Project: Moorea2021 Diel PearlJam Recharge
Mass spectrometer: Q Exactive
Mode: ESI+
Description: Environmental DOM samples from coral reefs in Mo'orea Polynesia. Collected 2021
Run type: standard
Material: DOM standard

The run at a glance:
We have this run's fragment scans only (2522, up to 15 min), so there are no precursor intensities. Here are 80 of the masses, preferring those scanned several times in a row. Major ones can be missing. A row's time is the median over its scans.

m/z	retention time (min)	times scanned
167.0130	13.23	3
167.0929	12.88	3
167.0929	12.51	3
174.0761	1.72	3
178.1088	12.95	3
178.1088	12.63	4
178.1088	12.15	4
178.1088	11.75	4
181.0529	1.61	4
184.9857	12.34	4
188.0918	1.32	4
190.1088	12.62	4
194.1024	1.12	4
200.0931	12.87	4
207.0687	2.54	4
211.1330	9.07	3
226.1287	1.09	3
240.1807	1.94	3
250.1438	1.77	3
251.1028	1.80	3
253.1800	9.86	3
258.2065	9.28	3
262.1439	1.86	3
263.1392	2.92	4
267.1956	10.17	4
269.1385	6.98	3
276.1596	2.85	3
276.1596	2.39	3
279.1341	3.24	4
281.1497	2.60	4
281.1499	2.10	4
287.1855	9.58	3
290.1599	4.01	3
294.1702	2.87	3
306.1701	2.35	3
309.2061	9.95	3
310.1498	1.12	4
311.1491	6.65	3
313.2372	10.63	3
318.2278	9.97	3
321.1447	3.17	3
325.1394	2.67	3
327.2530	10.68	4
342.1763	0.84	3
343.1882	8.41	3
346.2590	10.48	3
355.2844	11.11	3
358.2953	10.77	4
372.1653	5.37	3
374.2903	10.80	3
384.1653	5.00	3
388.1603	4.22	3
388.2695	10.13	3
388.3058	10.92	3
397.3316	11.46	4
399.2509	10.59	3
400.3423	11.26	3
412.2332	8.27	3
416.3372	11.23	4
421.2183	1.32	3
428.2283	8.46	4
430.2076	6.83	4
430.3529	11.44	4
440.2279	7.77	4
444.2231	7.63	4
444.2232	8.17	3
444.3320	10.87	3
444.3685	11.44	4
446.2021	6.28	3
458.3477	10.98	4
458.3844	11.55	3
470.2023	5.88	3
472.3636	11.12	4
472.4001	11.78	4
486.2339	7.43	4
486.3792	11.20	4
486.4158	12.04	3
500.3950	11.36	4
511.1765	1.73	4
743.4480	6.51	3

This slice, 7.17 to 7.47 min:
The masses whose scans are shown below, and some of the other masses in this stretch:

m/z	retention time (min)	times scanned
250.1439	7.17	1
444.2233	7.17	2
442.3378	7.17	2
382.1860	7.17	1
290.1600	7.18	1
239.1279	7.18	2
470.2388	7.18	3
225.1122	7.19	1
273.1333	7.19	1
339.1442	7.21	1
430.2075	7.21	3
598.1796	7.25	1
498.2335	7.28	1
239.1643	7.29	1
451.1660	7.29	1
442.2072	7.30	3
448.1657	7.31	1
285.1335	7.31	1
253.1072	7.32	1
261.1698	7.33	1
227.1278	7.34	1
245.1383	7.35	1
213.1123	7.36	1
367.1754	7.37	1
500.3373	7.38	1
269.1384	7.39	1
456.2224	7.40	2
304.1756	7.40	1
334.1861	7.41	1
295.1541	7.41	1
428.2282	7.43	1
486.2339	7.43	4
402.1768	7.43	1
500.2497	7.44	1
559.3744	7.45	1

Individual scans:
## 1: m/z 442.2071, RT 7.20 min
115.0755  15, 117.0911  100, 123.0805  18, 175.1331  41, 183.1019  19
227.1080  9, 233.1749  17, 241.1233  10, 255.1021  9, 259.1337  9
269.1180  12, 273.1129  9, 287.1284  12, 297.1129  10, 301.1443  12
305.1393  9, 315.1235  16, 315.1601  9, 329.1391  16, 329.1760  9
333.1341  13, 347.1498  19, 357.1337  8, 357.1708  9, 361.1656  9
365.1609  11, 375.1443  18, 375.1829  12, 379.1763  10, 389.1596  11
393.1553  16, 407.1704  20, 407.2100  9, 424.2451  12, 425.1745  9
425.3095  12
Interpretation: C21H32NO9+; most likely C21H28O9 as [M+NH4]+. No structure assigned. (p = 0.89).
Fragment ions:
- 407.1704: C21H27O8+ loss of H2O + NH3
- 393.1553: C20H25O8+
- 389.1596: C21H25O7+ loss of 2 H2O + NH3
- 379.1763: C20H27O7+ loss of CH5NO2
- 375.1443: C20H23O7+
- 365.1609: C19H25O7+ loss of C2H7NO2
- 361.1656: C20H25O6+
- 357.1337: C20H21O6+
- 347.1498: C19H23O6+
- 333.1341: C18H21O6+
- 329.1760: C20H25O4+
- 329.1391: C19H21O5+
- 315.1601: C19H23O4+
- 315.1235: C18H19O5+
- 305.1393: C17H21O5+
- 301.1443: C18H21O4+
- 297.1129: C18H17O4+
- 259.1337: C16H19O3+
- 241.1233: C16H17O2+
- 233.1749: C12H25O4+
- 183.1019: C10H15O3+
- 175.1331: C9H19O3+
- 123.0805: C8H11O+
- 117.0911: C6H13O2+
- 115.0755: C6H11O2+

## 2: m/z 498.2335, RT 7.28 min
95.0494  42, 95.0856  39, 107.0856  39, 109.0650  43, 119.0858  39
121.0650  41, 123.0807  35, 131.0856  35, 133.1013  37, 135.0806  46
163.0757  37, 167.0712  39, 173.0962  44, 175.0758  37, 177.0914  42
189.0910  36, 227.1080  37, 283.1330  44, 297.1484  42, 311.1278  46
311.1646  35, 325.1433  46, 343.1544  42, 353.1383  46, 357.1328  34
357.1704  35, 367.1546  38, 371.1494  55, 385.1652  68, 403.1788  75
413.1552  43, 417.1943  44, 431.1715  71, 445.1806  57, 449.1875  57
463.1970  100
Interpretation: C24H36NO10+; most likely C24H32O10 as [M+NH4]+. No structure assigned. (p = 0.96).
Fragment ions:
- 463.1970: C24H31O9+ loss of H2O + NH3
- 431.1715: C23H27O8+
- 385.1652: C22H25O6+
- 371.1494: C21H23O6+
- 367.1546: C22H23O5+
- 357.1704: C21H25O5+
- 353.1383: C21H21O5+
- 189.0910: C12H13O2+
- 177.0914: C11H13O2+
- 175.0758: C11H11O2+
- 173.0962: C12H13O+
- 167.0712: C9H11O3+
- 163.0757: C10H11O2+
- 135.0806: C9H11O+
- 133.1013: C10H13+
- 131.0856: C10H11+
- 123.0807: C8H11O+
- 121.0650: C8H9O+
- 119.0858: C9H11+
- 109.0650: C7H9O+
- 107.0856: C8H11+
- 95.0856: C7H11+
- 95.0494: C6H7O+

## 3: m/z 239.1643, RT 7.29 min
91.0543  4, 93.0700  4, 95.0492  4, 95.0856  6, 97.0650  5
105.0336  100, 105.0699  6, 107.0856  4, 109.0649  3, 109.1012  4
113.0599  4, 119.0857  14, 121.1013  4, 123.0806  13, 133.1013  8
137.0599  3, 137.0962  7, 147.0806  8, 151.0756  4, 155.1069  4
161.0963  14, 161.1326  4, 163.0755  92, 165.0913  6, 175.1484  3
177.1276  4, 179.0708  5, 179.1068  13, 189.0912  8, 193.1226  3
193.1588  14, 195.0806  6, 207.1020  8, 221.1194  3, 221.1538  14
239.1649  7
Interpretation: C14H23O3+; most likely C14H22O3 as [M+H]+. No structure assigned. (p = 0.73).
Fragment ions:
- 239.1649: precursor
- 221.1538: C14H21O2+ loss of H2O
- 193.1588: C13H21O+ loss of CH2O2
- 179.1068: C11H15O2+ loss of C3H8O
- 177.1276: C12H17O+ loss of C2H6O2
- 165.0913: C10H13O2+ loss of C4H10O
- 161.0963: C11H13O+
- 137.0962: C9H13O+
- 133.1013: C10H13+
- 123.0806: C8H11O+
- 119.0857: C9H11+
- 107.0856: C8H11+
- 105.0699: C8H9+
- 105.0336: C7H5O+
- 97.0650: C6H9O+
- 95.0856: C7H11+
- 95.0492: C6H7O+
- 91.0543: C7H7+

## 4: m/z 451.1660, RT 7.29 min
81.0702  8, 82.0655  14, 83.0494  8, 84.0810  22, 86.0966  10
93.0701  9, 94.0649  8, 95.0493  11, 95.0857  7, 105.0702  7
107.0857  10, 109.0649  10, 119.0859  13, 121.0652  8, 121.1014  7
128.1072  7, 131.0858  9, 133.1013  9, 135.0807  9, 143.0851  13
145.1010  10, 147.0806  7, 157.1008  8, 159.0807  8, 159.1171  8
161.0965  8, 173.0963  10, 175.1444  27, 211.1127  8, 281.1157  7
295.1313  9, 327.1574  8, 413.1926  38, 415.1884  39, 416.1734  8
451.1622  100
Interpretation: Mass differences fit HCl to 415.1884. Low-mass fragments fit 159.1171 C12H15+, 145.1010 C11H13+, 135.0807 C9H11O+, 133.1013 C10H13+, 131.0858 C10H11+, 128.1072 C7H14NO+, 121.1014 C9H13+, 121.0652 C8H9O+, 119.0859 C9H11+, 109.0649 C7H9O+, 107.0857 C8H11+, 105.0702 C8H9+, 95.0857 C7H11+, 95.0493 C6H7O+, 94.0649 C6H8N+, 93.0701 C7H9+, 86.0966 C5H12N+, 84.0810 C5H10N+, 83.0494 C5H7O+, 82.0655 C5H8N+, 81.0702 C6H9+.

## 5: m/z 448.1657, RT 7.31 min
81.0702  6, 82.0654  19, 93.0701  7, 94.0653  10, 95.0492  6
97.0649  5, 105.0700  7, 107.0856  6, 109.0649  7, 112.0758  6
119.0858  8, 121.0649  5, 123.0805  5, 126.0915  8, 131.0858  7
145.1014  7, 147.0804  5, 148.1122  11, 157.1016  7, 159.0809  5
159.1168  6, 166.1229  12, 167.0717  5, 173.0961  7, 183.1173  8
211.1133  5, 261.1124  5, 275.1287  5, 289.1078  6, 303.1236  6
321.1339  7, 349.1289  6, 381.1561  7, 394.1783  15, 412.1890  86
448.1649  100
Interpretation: Mass differences fit HCl to 412.1890. Low-mass fragments fit 166.1229 C10H16NO+, 159.1168 C12H15+, 157.1016 C12H13+, 148.1122 C10H14N+, 145.1014 C11H13+, 131.0858 C10H11+, 126.0915 C7H12NO+, 123.0805 C8H11O+, 121.0649 C8H9O+, 119.0858 C9H11+, 112.0758 C6H10NO+, 109.0649 C7H9O+, 107.0856 C8H11+, 105.0700 C8H9+, 97.0649 C6H9O+, 95.0492 C6H7O+, 94.0653 C6H8N+, 93.0701 C7H9+, 82.0654 C5H8N+, 81.0702 C6H9+.

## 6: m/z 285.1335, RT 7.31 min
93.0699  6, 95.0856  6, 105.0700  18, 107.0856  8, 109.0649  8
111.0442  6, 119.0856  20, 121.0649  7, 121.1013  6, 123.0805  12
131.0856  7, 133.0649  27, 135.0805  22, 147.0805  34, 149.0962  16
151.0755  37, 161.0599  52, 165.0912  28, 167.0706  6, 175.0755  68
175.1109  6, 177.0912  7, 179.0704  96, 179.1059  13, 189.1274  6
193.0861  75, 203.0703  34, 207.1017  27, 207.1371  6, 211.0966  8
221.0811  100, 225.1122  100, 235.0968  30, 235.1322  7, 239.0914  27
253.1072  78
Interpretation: C14H21O6+; most likely C14H20O6 as [M+H]+. No structure assigned. (p = 0.98).
Fragment ions:
- 253.1072: C13H17O5+ loss of CH4O
- 239.0914: C12H15O5+ loss of C2H6O
- 235.0968: C13H15O4+
- 225.1122: C12H17O4+ loss of C2H4O2
- 221.0811: C12H13O4+
- 211.0966: C11H15O4+ loss of C3H6O2
- 207.1017: C12H15O3+ loss of C2H6O3
- 203.0703: C12H11O3+
- 193.0861: C11H13O3+ loss of C3H8O3
- 189.1274: C13H17O+ loss of CH4O5
- 179.1059: C11H15O2+
- 179.0704: C10H11O3+
- 177.0912: C11H13O2+
- 175.0755: C11H11O2+
- 167.0706: C9H11O3+
- 165.0912: C10H13O2+
- 151.0755: C9H11O2+
- 149.0962: C10H13O+
- 147.0805: C10H11O+
- 135.0805: C9H11O+
- 133.0649: C9H9O+
- 131.0856: C10H11+
- 123.0805: C8H11O+
- 121.1013: C9H13+
- 121.0649: C8H9O+
- 119.0856: C9H11+
- 111.0442: C6H7O2+
- 109.0649: C7H9O+
- 107.0856: C8H11+
- 105.0700: C8H9+
- 95.0856: C7H11+
- 93.0699: C7H9+

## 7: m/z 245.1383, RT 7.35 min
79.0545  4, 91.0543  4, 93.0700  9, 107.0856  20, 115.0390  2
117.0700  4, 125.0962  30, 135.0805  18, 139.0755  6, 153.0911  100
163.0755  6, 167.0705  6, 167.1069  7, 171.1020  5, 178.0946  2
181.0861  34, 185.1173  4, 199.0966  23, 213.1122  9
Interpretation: Tentatively dimethyl 4-oxodecanedioate, COC(=O)CCCCCC(=O)CCC(=O)OC or a related isomer (C12H20O5, [M+H]+). (p = 0.52).
Fragment ions:
- 213.1122: C11H17O4+ loss of CH4O
- 199.0966: C10H15O4+ loss of C2H6O
- 181.0861: C10H13O3+
- 171.1020: C9H15O3+ loss of C3H6O2
- 167.1069: C10H15O2+ loss of C2H6O3
- 167.0705: C9H11O3+
- 163.0755: C10H11O2+
- 153.0911: C9H13O2+ loss of C3H8O3
- 139.0755: C8H11O2+
- 135.0805: C9H11O+
- 125.0962: C8H13O+
- 107.0856: C8H11+
- 93.0700: C7H9+
Ranked candidates for C12H20O5 [M+H]+:
- dimethyl 4-oxodecanedioate, COC(=O)CCCCCC(=O)CCC(=O)OC, p=0.38
- dimethyl 5-oxodecanedioate, COC(=O)CCCCC(=O)CCCC(=O)OC, p=0.04
- dimethyl 2-(3-oxobutyl)hexanedioate, COC(=O)CCCC(CCC(C)=O)C(=O)OC, p=0.03
- not listed, p=0.55

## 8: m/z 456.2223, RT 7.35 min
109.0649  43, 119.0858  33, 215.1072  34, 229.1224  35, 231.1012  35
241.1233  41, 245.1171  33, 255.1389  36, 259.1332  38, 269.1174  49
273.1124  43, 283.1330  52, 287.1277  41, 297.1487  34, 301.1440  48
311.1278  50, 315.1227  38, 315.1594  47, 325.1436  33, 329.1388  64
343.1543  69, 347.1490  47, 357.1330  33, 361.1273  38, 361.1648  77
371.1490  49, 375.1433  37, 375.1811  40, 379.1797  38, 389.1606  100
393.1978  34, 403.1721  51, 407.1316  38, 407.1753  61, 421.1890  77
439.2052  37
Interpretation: C22H34NO9+; most likely C22H30O9 as [M+NH4]+. No structure assigned. (p = 0.98).
Fragment ions:
- 389.1606: C21H25O7+
- 375.1811: C21H27O6+
- 375.1433: C20H23O7+
- 371.1490: C21H23O6+
- 361.1648: C20H25O6+
- 357.1330: C20H21O6+
- 347.1490: C19H23O6+
- 343.1543: C20H23O5+
- 329.1388: C19H21O5+
- 325.1436: C20H21O4+
- 315.1594: C19H23O4+
- 311.1278: C19H19O4+
- 297.1487: C19H21O3+
- 259.1332: C16H19O3+
- 245.1171: C15H17O3+
- 241.1233: C16H17O2+
- 231.1012: C14H15O3+
- 229.1224: C15H17O2+
- 215.1072: C14H15O2+
- 119.0858: C9H11+
- 109.0649: C7H9O+

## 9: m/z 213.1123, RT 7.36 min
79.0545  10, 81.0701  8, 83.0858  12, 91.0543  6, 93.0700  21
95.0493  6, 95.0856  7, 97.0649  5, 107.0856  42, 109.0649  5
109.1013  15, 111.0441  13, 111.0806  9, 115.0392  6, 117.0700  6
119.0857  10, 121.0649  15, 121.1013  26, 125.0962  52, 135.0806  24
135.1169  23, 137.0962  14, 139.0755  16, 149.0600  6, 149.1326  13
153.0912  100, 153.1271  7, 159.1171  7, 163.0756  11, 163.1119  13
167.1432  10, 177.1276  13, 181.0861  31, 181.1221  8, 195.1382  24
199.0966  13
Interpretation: C11H17O4+; most likely C11H16O4 as [M+H]+. No structure assigned. (p = 0.88).
Fragment ions:
- 199.0966: C10H15O4+ loss of CH2
- 181.0861: C10H13O3+ loss of CH4O
- 163.0756: C10H11O2+
- 153.0912: C9H13O2+ loss of C2H4O2
- 149.0600: C9H9O2+
- 139.0755: C8H11O2+ loss of C3H6O2
- 137.0962: C9H13O+ loss of C2H4O3
- 135.1169: C10H15+ loss of CH2O4
- 135.0806: C9H11O+ loss of C2H6O3
- 125.0962: C8H13O+ loss of C3H4O3
- 121.1013: C9H13+ loss of C2H4O4
- 121.0649: C8H9O+ loss of C3H8O3
- 119.0857: C9H11+ loss of C2H6O4
- 117.0700: C9H9+
- 115.0392: C5H7O3+ loss of C6H10O
- 111.0806: C7H11O+
- 111.0441: C6H7O2+
- 109.1013: C8H13+
- 109.0649: C7H9O+
- 107.0856: C8H11+
- 97.0649: C6H9O+
- 95.0856: C7H11+
- 95.0493: C6H7O+
- 93.0700: C7H9+
- 91.0543: C7H7+
- 83.0858: C6H11+
- 81.0701: C6H9+
- 79.0545: C6H7+

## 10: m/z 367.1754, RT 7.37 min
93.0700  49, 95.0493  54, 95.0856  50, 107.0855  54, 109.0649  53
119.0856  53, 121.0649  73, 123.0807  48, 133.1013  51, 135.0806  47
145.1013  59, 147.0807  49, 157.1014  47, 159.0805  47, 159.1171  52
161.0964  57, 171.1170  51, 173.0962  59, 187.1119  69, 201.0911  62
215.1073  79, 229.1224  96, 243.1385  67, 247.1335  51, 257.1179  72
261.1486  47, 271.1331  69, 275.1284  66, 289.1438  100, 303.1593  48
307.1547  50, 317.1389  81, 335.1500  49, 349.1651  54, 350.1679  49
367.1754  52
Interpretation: Ion formula C19H27O7+; adduct and structure open. (p = 1.00).
Fragment ions:
- 367.1754: precursor
- 349.1651: C19H25O6+ loss of H2O
- 335.1500: C18H23O6+ loss of CH4O
- 317.1389: C18H21O5+
- 307.1547: C17H23O5+ loss of C2H4O2
- 303.1593: C18H23O4+ loss of CH2O2 + H2O
- 289.1438: C17H21O4+ loss of C2H6O3
- 275.1284: C16H19O4+ loss of C3H8O3
- 271.1331: C17H19O3+
- 261.1486: C16H21O3+
- 257.1179: C16H17O3+
- 247.1335: C15H19O3+
- 243.1385: C16H19O2+
- 229.1224: C15H17O2+
- 215.1073: C14H15O2+
- 201.0911: C13H13O2+
- 187.1119: C13H15O+
- 173.0962: C12H13O+
- 171.1170: C13H15+
- 161.0964: C11H13O+
- 159.1171: C12H15+
- 159.0805: C11H11O+
- 157.1014: C12H13+
- 147.0807: C10H11O+
- 145.1013: C11H13+
- 135.0806: C9H11O+
- 133.1013: C10H13+
- 123.0807: C8H11O+
- 121.0649: C8H9O+
- 119.0856: C9H11+
- 109.0649: C7H9O+
- 107.0855: C8H11+
- 95.0856: C7H11+
- 95.0493: C6H7O+
- 93.0700: C7H9+

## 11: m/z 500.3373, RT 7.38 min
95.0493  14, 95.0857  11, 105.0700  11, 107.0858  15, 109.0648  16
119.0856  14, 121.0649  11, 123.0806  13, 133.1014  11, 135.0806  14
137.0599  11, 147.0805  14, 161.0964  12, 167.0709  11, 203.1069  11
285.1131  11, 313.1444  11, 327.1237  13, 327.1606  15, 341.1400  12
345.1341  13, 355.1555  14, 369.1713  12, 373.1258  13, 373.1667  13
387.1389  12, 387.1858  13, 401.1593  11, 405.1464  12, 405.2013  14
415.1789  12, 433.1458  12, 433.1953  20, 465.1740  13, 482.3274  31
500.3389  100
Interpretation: Best ion formula, uncertain: C30H46NO5+. (p = 0.87).
Fragment ions:
- 500.3389: precursor
- 482.3274: C30H44NO4+ loss of H2O
- 313.1444: C19H21O4+
- 285.1131: C17H17O4+
- 203.1069: C13H15O2+
- 167.0709: C9H11O3+
- 161.0964: C11H13O+
- 147.0805: C10H11O+
- 137.0599: C8H9O2+
- 135.0806: C9H11O+
- 133.1014: C10H13+
- 123.0806: C8H11O+
- 121.0649: C8H9O+
- 119.0856: C9H11+
- 109.0648: C7H9O+
- 107.0858: C8H11+
- 105.0700: C8H9+
- 95.0857: C7H11+
- 95.0493: C6H7O+

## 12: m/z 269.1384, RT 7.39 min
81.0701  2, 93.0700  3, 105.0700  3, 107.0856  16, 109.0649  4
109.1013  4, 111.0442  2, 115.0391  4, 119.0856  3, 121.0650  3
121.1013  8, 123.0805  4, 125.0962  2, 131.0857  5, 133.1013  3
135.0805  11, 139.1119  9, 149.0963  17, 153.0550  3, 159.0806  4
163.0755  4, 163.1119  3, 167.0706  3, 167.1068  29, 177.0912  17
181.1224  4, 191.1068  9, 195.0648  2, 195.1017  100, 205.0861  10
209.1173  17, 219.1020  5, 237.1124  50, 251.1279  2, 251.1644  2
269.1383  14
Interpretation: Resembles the [M+H]+ spectrum of Methyl jasmonate (CCC=CCC1C(=O)CCC1CC(=O)OC, m/z 225.1485); the precursor differs by +CO2. Formula C14H20O5, [M+H]+. The link is tentative.
Fragment ions:
- 269.1383: precursor
- 251.1279: C14H19O4+ loss of H2O
- 237.1124: C13H17O4+ loss of CH4O
- 219.1020: C13H15O3+
- 209.1173: C12H17O3+ loss of C2H4O2
- 195.1017: C11H15O3+ loss of C3H6O2
- 195.0648: C10H11O4+ loss of C4H10O
- 191.1068: C12H15O2+ loss of C2H6O3
- 177.0912: C11H13O2+ loss of C3H8O3
- 167.1068: C10H15O2+
- 167.0706: C9H11O3+
- 163.0755: C10H11O2+
- 153.0550: C8H9O3+
- 149.0963: C10H13O+
- 133.1013: C10H13+
- 131.0857: C10H11+
- 123.0805: C8H11O+
- 121.1013: C9H13+
- 119.0856: C9H11+
- 111.0442: C6H7O2+
- 109.1013: C8H13+
- 109.0649: C7H9O+
- 107.0856: C8H11+
- 105.0700: C8H9+
- 93.0700: C7H9+
- 81.0701: C6H9+

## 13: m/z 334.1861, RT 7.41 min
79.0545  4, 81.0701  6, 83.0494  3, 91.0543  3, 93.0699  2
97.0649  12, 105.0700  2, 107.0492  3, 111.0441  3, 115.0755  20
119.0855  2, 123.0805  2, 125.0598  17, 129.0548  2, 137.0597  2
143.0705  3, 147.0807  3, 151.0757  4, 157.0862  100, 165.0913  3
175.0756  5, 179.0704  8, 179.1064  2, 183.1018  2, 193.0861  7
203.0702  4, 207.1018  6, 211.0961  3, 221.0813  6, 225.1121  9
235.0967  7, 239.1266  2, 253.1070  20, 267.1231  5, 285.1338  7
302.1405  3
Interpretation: C15H28NO7+; most likely C15H24O7 as [M+NH4]+. No structure assigned. (p = 0.97).
Fragment ions:
- 285.1338: C14H21O6+
- 267.1231: C14H19O5+
- 253.1070: C13H17O5+
- 235.0967: C13H15O4+
- 225.1121: C12H17O4+
- 221.0813: C12H13O4+
- 207.1018: C12H15O3+
- 203.0702: C12H11O3+
- 179.0704: C10H11O3+
- 175.0756: C11H11O2+
- 157.0862: C8H13O3+
- 151.0757: C9H11O2+
- 125.0598: C7H9O2+
- 115.0755: C6H11O2+
- 97.0649: C6H9O+
- 81.0701: C6H9+

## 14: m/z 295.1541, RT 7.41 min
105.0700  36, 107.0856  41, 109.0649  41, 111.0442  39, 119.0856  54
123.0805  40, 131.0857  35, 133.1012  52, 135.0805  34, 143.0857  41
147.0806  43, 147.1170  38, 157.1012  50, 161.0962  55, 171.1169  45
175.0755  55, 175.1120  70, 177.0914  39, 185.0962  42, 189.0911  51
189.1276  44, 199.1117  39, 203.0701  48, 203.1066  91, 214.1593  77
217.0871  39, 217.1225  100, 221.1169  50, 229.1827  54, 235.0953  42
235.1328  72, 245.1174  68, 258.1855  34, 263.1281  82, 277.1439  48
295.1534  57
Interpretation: C16H23O5+; most likely C16H22O5 as [M+H]+. No structure assigned. (p = 0.86).
Fragment ions:
- 295.1534: precursor
- 277.1439: C16H21O4+ loss of H2O
- 263.1281: C15H19O4+ loss of CH4O
- 245.1174: C15H17O3+
- 235.1328: C14H19O3+ loss of C2H4O2
- 221.1169: C13H17O3+ loss of C3H6O2
- 217.1225: C14H17O2+ loss of C2H6O3
- 217.0871: C13H13O3+
- 203.1066: C13H15O2+ loss of C3H8O3
- 199.1117: C14H15O+
- 189.1276: C13H17O+
- 189.0911: C12H13O2+
- 185.0962: C13H13O+
- 177.0914: C11H13O2+
- 175.1120: C12H15O+
- 175.0755: C11H11O2+
- 171.1169: C13H15+
- 161.0962: C11H13O+
- 157.1012: C12H13+
- 147.1170: C11H15+
- 147.0806: C10H11O+
- 143.0857: C11H11+
- 135.0805: C9H11O+
- 133.1012: C10H13+
- 131.0857: C10H11+
- 123.0805: C8H11O+
- 119.0856: C9H11+
- 111.0442: C6H7O2+
- 109.0649: C7H9O+
- 107.0856: C8H11+
- 105.0700: C8H9+

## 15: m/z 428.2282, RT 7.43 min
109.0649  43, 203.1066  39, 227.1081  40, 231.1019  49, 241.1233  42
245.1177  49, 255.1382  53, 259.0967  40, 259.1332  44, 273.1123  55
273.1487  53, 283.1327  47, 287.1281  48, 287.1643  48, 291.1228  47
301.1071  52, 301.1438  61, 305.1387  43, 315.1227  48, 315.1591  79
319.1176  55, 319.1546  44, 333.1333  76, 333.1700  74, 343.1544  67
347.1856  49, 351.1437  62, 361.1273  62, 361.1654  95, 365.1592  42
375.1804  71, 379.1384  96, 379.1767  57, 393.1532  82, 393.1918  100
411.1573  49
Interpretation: C21H34NO8+; most likely C21H30O8 as [M+NH4]+. No structure assigned. (p = 0.99).
Fragment ions:
- 393.1918: C21H29O7+ loss of H2O + NH3
- 379.1767: C20H27O7+
- 375.1804: C21H27O6+ loss of 2 H2O + NH3
- 365.1592: C19H25O7+
- 361.1654: C20H25O6+
- 351.1437: C18H23O7+
- 347.1856: C20H27O5+
- 343.1544: C20H23O5+
- 333.1700: C19H25O5+
- 333.1333: C18H21O6+
- 319.1546: C18H23O5+
- 315.1591: C19H23O4+
- 315.1227: C18H19O5+
- 301.1438: C18H21O4+
- 287.1643: C18H23O3+
- 283.1327: C18H19O3+
- 231.1019: C14H15O3+
- 203.1066: C13H15O2+
- 109.0649: C7H9O+

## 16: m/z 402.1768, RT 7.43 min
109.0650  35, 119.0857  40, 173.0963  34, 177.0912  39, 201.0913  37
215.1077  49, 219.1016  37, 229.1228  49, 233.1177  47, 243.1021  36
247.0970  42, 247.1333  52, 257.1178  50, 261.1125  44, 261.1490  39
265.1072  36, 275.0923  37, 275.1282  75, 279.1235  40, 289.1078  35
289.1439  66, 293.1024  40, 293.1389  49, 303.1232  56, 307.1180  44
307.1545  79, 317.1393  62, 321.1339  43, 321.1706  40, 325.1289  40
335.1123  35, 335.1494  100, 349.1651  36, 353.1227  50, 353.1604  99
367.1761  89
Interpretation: Ion formula C18H28NO9+; adduct and structure open. (p = 0.94).
Fragment ions:
- 353.1227: C17H21O8+
- 335.1123: C17H19O7+
- 325.1289: C16H21O7+ loss of C2H7NO2
- 321.1339: C17H21O6+
- 307.1545: C17H23O5+ loss of CH5NO4
- 307.1180: C16H19O6+
- 303.1232: C17H19O5+
- 293.1389: C16H21O5+
- 293.1024: C15H17O6+
- 289.1439: C17H21O4+
- 289.1078: C16H17O5+
- 279.1235: C15H19O5+
- 275.1282: C16H19O4+
- 275.0923: C15H15O5+
- 265.1072: C14H17O5+
- 261.1490: C16H21O3+
- 261.1125: C15H17O4+
- 257.1178: C16H17O3+
- 247.1333: C15H19O3+
- 243.1021: C15H15O3+
- 233.1177: C14H17O3+
- 229.1228: C15H17O2+
- 219.1016: C13H15O3+
- 215.1077: C14H15O2+
- 201.0913: C13H13O2+
- 177.0912: C11H13O2+
- 173.0963: C12H13O+
- 119.0857: C9H11+
- 109.0650: C7H9O+

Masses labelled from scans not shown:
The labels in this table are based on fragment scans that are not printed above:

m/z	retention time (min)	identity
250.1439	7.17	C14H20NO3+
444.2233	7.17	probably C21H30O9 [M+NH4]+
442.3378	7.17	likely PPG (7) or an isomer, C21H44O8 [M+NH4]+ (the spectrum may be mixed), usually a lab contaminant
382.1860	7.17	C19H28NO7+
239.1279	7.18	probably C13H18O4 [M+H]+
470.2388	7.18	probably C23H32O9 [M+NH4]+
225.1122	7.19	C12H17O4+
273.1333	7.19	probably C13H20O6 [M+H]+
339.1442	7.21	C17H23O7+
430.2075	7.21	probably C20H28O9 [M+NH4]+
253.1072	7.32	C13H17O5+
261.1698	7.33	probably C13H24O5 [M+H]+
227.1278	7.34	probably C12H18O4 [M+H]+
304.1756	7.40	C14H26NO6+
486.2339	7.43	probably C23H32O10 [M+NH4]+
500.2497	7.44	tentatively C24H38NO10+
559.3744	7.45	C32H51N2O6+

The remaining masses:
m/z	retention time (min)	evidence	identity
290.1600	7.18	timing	probably [M+NH4]+ of the molecule that gives 273.1333 (C13H20O6)
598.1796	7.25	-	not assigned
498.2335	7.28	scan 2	probably C24H32O10 [M+NH4]+
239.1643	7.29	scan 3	probably C14H22O3 [M+H]+
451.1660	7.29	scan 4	not assigned
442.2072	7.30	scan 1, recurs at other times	probably C21H28O9 [M+NH4]+ (perhaps background, or a peak's tail)
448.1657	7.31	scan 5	not assigned
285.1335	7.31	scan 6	probably C14H20O6 [M+H]+
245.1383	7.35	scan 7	tentatively dimethyl 4-oxodecanedioate or an isomer, C12H20O5 [M+H]+
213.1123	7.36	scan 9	probably C11H16O4 [M+H]+
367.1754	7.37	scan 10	C19H27O7+
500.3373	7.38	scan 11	tentatively C30H46NO5+
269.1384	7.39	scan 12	probably C14H20O5 [M+H]+
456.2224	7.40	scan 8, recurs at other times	probably C22H30O9 [M+NH4]+ (perhaps background, or a peak's tail)
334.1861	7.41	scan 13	probably C15H24O7 [M+NH4]+
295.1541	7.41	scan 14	probably C16H22O5 [M+H]+
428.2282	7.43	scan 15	probably C21H30O8 [M+NH4]+
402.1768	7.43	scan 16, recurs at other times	C18H28NO9+ (perhaps background, or a peak's tail)

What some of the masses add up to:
- At 7.19 min, 2 masses probably come from one molecule, C13H20O6: 273.1333 [M+H]+ and 290.1600 [M+NH4]+.